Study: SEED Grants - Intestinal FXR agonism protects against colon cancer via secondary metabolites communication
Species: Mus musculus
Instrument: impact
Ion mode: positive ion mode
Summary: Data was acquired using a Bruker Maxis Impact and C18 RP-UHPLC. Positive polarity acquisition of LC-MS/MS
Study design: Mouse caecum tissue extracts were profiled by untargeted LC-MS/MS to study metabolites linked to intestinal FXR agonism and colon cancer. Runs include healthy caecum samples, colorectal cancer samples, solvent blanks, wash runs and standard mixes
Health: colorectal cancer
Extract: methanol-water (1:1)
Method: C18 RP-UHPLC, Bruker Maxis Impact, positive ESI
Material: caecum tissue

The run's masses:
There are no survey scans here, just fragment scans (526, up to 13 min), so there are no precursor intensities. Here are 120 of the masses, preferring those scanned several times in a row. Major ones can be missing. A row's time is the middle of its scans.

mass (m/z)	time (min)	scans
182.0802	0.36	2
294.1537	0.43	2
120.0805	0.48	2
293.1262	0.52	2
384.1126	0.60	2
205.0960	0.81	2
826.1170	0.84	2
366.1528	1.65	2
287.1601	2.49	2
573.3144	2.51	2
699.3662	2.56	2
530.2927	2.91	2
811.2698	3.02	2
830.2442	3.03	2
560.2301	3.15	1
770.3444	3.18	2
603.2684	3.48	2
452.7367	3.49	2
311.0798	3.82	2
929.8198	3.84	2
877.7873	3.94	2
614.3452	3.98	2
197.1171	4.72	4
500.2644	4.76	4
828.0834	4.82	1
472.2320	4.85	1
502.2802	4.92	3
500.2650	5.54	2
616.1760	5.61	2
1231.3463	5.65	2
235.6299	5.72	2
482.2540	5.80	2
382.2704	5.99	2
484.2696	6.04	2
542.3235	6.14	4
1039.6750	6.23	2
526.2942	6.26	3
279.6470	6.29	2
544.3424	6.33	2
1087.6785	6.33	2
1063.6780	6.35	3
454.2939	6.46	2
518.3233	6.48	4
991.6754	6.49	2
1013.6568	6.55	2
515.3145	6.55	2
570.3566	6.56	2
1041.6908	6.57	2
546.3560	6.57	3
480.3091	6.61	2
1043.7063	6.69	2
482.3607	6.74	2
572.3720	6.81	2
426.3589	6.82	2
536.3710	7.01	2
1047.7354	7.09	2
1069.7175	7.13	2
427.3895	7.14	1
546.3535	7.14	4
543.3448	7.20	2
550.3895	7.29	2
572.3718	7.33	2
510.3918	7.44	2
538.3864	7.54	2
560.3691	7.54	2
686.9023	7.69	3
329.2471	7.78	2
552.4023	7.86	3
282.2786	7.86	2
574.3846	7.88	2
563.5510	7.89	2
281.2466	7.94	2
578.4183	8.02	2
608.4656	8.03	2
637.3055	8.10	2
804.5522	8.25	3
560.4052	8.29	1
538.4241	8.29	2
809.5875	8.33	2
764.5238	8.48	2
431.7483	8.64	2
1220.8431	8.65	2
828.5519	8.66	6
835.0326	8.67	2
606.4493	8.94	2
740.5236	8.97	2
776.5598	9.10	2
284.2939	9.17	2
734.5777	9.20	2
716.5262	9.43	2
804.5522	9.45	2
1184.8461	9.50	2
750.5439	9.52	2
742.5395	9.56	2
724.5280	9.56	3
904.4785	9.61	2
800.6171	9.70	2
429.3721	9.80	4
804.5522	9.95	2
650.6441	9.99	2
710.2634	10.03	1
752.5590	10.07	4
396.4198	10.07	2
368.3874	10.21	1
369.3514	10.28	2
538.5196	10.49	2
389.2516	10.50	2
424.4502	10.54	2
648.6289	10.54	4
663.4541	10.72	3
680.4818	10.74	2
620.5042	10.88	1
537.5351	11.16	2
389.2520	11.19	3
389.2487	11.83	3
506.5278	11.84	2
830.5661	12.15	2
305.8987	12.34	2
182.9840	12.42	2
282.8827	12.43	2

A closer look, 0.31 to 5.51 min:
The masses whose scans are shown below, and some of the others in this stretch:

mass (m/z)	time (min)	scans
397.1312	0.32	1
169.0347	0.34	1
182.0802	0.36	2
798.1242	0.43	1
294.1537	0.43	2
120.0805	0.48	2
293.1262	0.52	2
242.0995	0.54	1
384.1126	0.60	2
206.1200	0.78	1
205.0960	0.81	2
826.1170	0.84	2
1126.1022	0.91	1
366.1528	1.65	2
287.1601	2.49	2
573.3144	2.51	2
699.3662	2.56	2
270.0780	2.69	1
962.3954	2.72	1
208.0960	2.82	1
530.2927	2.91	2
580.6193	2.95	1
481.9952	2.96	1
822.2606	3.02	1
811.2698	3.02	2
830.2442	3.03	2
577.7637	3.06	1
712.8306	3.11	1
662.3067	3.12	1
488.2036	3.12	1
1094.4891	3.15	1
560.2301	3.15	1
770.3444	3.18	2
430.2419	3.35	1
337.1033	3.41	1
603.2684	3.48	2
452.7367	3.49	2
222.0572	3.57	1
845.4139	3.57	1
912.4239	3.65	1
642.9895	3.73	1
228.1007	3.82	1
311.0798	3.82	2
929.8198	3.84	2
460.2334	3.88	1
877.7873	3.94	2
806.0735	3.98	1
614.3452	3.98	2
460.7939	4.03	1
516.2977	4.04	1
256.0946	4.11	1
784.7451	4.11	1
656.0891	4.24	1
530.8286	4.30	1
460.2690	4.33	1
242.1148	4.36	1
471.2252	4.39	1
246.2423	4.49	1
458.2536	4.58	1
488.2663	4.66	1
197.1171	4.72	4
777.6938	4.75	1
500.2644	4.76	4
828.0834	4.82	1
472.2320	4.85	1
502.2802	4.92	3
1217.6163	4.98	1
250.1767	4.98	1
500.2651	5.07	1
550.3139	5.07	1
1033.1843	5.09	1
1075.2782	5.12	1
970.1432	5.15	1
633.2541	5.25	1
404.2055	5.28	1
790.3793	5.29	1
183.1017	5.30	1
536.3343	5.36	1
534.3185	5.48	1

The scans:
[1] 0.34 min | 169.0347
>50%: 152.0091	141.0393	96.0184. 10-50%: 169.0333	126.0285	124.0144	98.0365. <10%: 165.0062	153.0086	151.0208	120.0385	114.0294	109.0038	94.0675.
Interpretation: Losses: CO (carbon monoxide) to 141.0393. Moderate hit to Uric acid, O=c1[nH]c(=O)c2[nH]c(=O)[nH]c2[nH]1; C5H4N4O3 as [M+H]+. The formula is firmer than the structure. (Organoheterocyclic compounds > Imidazopyrimidines)

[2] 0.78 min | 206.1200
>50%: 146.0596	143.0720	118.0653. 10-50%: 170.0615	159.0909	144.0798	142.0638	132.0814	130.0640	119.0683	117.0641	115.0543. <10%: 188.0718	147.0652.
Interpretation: Small ions: 132.0814 C9H10N+.

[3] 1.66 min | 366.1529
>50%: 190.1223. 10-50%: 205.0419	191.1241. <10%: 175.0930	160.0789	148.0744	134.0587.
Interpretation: Precursor loses C6H8O6 to 190.1223. Assigned product ions: 190.1223 C12H16NO+, 148.0744 C9H10NO+, 134.0587 C8H8NO+. C18H24NO7+; most likely C18H23NO7 as [M+H]+. No structure assigned. (p = 0.89)

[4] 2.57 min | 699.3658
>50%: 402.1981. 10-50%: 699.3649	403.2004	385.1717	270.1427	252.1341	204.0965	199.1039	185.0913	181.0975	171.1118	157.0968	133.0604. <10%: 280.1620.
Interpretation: Fragment formulas: 204.0965 C7H14N3O4+, 181.0975 C9H13N2O2+. C30H51N8O11+; most likely C30H50N8O11 as [M+H]+. No structure assigned. (p = 0.92) Class: Polypeptides.

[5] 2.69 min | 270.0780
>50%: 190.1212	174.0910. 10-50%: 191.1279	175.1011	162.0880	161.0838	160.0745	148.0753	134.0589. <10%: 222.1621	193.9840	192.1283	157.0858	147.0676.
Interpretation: Assigned product ions: 190.1212 C12H16NO+, 174.0910 C11H12NO+, 148.0753 C9H10NO+. The ion is C12H16NO4S+. (p = 0.92).
Structure candidates for C12H15NO4S [M+H]+, most likely first: CC1=CC(C)(C)Nc2ccc(OS(=O)(=O)O)cc21 (in silico) 0.12; not listed 0.88

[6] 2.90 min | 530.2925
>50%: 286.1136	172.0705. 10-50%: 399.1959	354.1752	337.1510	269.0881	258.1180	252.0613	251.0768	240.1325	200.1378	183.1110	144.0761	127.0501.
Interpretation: Fragment formulas: 286.1136 C10H16N5O5+, 269.0881 C10H13N4O5+, 172.0705 C6H10N3O3+, 144.0761 C5H10N3O2+. C22H40N7O8+; most likely C22H39N7O8 as [M+H]+. No structure assigned. (p = 0.94) Class: Polypeptides.

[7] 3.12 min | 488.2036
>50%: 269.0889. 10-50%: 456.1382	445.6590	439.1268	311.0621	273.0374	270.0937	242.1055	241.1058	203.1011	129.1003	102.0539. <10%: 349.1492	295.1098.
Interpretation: Small ions: 102.0539 C4H8NO2+.

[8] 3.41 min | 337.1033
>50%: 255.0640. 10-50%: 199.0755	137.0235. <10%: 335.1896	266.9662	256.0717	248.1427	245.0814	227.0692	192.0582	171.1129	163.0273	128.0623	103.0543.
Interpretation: Assigned product ions: 255.0640 C15H11O4+, 245.0814 C14H13O4+, 227.0692 C14H11O3+, 199.0755 C13H11O2+, 137.0235 C7H5O3+, 103.0543 C8H7+. Ion formula probably C20H17O5+. (p = 0.69)

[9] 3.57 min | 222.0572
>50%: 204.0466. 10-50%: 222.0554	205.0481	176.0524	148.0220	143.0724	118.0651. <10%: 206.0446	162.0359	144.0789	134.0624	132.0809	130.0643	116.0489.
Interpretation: Peaks explained: 204.0466 C11H10NOS+, 176.0524 C10H10NS+. C11H12NO2S+; most likely C11H11NO2S as [M+H]+. No structure assigned. (p = 0.96).
Structure candidates for C11H11NO2S [M+H]+, most likely first: 3-(2-sulfanylidene-1,3-dihydroindol-3-yl)propanoic acid, O=C(O)CCC1C(=S)Nc2ccccc21 0.10; not listed 0.90

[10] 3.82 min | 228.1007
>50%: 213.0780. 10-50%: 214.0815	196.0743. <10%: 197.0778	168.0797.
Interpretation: Fragment formulas: 196.0743 C13H10NO+, 168.0797 C12H10N+. C14H14NO2+; most likely C14H13NO2 as [M+H]+. No structure assigned. (p = 0.90) Class: Indoles and derivatives.

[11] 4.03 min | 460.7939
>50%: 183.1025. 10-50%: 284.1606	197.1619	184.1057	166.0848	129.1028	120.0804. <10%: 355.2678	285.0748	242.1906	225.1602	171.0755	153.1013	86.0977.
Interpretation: Small ions: 129.1028 C6H13N2O+, 120.0804 C8H10N+.

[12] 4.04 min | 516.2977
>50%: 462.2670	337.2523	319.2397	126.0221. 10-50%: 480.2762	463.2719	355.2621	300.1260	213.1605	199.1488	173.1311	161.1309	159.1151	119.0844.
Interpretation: Fragment formulas: 462.2670 C26H40NO4S+, 337.2523 C24H33O+, 319.2397 C24H31+, 126.0221 C2H8NO3S+. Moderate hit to taurohyocholic acid, CC(CCC(=O)NCCS(=O)(=O)O)C1CCC2C3C(O)C(O)C4CC(O)CCC4(C)C3CCC12C; C26H45NO7S as [M+H]+. The formula is firmer than the structure. Compound class: Lipids and lipid-like molecules > Steroids and steroid derivatives.

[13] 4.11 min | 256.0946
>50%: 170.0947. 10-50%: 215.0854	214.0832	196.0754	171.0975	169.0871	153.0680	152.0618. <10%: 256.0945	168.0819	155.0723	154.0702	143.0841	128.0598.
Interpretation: Precursor loses C2H2O to 214.0832, C3H2O3 to 170.0947. Ion formula probably C15H14NO3+. A better scan would help confirm this.

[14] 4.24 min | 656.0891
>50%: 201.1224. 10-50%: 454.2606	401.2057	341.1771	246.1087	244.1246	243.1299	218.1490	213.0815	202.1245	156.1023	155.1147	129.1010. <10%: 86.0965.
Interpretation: Small ions: 156.1023 C8H14NO2+, 86.0965 C5H12N+.

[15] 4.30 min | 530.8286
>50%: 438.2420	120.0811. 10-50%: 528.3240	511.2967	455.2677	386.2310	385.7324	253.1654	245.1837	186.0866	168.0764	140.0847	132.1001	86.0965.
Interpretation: Small ions: 120.0811 C8H10N+, 86.0965 C5H12N+.

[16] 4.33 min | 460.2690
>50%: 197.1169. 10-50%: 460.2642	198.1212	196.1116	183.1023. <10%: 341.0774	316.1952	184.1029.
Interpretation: Peaks explained: 197.1169 C11H17O3+, 196.1116 C14H14N+, 183.1023 C10H15O3+. Ion formula probably C26H38NO6+. (p = 0.66)

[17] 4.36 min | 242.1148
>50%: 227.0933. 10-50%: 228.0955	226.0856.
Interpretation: C15H16NO2+; most likely C15H15NO2 as [M+H]+. No structure assigned. (p = 0.97).
Structure candidates for C15H15NO2 [M+H]+, most likely first: CC1(C)CCc2c1nc1ccccc1c2C(=O)O 0.16; not listed 0.84

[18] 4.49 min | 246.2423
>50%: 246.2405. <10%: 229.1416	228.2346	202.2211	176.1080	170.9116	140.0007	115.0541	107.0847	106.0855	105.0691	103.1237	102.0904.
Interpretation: Fragments: 107.0847 C8H11+, 106.0855 C4H12NO2+, 102.0904 C5H12NO+. Ion formula probably C14H32NO2+.

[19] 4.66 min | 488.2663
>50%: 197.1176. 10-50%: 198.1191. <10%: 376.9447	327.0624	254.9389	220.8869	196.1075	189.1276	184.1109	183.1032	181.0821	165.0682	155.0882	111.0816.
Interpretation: Ion formula probably C27H38NO7+. A better scan would help confirm this. (p = 0.78)

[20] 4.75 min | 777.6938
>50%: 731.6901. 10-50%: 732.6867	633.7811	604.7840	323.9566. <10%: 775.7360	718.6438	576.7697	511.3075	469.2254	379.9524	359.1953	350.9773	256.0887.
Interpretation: Precursor loses CH2O2 to 731.6901. The ion is C47H94NaO6+. A better scan would help confirm this. (p = 0.90)

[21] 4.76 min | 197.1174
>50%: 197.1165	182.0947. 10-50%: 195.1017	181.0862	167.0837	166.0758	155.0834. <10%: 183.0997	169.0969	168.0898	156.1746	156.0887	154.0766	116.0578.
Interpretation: Precursor loses CH5N to 166.0758.

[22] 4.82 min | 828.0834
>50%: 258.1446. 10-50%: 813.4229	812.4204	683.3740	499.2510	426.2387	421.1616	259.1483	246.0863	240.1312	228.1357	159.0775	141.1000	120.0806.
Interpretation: Small ions: 120.0806 C8H10N+.

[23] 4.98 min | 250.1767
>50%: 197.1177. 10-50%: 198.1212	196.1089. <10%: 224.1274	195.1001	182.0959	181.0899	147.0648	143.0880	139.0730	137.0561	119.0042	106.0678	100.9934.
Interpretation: Ion formula probably C13H25NNaO2+. Another ion of the same compound would help confirm this.

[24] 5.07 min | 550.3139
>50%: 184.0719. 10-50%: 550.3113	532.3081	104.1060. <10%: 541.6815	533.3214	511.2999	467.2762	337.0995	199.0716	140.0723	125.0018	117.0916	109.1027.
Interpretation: Peaks explained: 511.2999 C24H48O9P+, 467.2762 C22H44O8P+, 199.0716 C6H16O5P+, 117.0916 C6H13O2+, 104.1060 C5H14NO+. A weak lead: PC 18:1;O2, C26H50NO10P, [M+H-H2O]+. (p = 0.57)

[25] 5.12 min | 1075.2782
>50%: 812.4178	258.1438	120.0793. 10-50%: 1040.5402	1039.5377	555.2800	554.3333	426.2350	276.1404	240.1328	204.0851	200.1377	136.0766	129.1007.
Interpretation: Small ions: 136.0766 C8H10NO+.

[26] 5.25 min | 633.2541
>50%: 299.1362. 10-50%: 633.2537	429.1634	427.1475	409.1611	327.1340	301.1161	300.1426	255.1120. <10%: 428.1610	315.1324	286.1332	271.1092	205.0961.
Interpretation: Fragment formulas: 327.1340 C18H19N2O4+, 255.1120 C15H15N2O2+. Ion formula probably C33H37N4O9+. (p = 0.66)

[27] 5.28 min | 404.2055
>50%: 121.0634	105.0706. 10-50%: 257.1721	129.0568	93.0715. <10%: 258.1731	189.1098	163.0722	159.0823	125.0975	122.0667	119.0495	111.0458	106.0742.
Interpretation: Ion formula probably C22H30NO6+. A better scan would help confirm this. (p = 0.74)

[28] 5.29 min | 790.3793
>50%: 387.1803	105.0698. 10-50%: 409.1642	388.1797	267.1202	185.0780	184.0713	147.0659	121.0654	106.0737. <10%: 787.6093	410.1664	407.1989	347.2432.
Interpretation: Small ions: 121.0654 C8H9O+, 105.0698 C8H9+.

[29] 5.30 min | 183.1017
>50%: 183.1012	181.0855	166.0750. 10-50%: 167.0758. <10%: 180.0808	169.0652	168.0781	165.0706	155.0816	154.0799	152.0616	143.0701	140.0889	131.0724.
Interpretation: Ion formula probably C10H15O3+. May be an in-source fragment.

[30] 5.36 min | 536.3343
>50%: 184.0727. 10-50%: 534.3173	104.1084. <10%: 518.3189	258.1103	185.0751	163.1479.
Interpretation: Assigned product ions: 518.3189 C26H49NO7P+, 163.1479 C12H19+. C26H51NO8P+; most likely C26H50NO8P as [M+H]+. No structure assigned. (p = 0.93) Class: Glycerophospholipids.

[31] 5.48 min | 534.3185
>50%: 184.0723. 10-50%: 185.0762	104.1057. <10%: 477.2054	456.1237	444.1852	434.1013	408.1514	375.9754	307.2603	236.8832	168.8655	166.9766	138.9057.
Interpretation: Assigned product ions: 307.2603 C20H35O2+, 104.1057 C5H14NO+. The ion is C26H49NO8P+. (p = 0.93) Class: Glycerophospholipids.

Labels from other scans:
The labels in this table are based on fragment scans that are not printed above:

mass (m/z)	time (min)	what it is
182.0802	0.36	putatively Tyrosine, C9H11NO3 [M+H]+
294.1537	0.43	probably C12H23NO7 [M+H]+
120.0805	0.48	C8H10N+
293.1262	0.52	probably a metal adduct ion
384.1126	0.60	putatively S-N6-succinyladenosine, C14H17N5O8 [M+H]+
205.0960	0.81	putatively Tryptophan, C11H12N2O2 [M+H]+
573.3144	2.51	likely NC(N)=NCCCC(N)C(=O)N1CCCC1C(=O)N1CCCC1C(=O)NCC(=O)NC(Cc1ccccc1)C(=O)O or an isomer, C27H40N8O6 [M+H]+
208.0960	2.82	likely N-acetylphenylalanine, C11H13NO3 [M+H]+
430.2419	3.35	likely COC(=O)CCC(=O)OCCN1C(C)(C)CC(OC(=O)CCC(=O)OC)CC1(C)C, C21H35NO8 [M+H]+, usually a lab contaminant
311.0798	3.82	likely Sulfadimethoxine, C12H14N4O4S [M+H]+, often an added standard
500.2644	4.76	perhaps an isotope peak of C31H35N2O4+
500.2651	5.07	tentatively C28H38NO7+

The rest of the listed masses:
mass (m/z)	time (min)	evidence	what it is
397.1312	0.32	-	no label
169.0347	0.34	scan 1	tentatively Uric acid or an isomer, C5H4N4O3 [M+H]+
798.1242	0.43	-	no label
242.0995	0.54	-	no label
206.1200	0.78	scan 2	no label
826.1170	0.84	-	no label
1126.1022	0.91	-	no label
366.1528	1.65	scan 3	probably C18H23NO7 [M+H]+
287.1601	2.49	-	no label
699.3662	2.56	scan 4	probably C30H50N8O11 [M+H]+
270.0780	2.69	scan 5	C12H16NO4S+
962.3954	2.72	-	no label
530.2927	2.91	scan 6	probably C22H39N7O8 [M+H]+
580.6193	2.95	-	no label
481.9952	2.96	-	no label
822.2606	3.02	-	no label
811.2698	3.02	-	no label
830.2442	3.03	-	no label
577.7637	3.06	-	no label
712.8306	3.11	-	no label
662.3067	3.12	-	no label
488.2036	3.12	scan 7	no label
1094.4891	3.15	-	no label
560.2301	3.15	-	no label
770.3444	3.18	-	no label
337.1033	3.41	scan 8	tentatively C20H17O5+
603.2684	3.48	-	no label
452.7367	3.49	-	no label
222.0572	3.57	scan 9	probably C11H11NO2S [M+H]+
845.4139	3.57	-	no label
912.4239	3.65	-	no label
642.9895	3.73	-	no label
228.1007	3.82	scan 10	probably C14H13NO2 [M+H]+
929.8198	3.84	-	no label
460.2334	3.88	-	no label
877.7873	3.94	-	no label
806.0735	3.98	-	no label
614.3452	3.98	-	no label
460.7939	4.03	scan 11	no label
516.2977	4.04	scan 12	tentatively taurohyocholic acid or an isomer, C26H45NO7S [M+H]+
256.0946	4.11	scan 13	tentatively C15H14NO3+
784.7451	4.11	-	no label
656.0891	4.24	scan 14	no label
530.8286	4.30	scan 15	no label
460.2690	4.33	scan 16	tentatively C26H38NO6+
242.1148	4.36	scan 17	probably C15H15NO2 [M+H]+
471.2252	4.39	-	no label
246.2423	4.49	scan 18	tentatively C14H32NO2+
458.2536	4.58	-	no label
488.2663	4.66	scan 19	tentatively C27H38NO7+
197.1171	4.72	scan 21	no label
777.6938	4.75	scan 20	probably C47H94NaO6+
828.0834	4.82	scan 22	no label
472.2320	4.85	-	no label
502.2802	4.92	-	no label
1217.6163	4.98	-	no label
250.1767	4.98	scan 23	tentatively C13H25NNaO2+
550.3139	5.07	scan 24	tentatively PC 18:1;O2, C26H50NO10P [M+H-H2O]+
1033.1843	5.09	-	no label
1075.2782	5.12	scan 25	no label
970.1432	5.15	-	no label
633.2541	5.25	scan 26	tentatively C33H37N4O9+
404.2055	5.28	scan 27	tentatively C22H30NO6+
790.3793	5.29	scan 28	no label
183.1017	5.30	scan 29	tentatively C10H15O3+
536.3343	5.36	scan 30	probably C26H50NO8P [M+H]+
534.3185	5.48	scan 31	C26H49NO8P+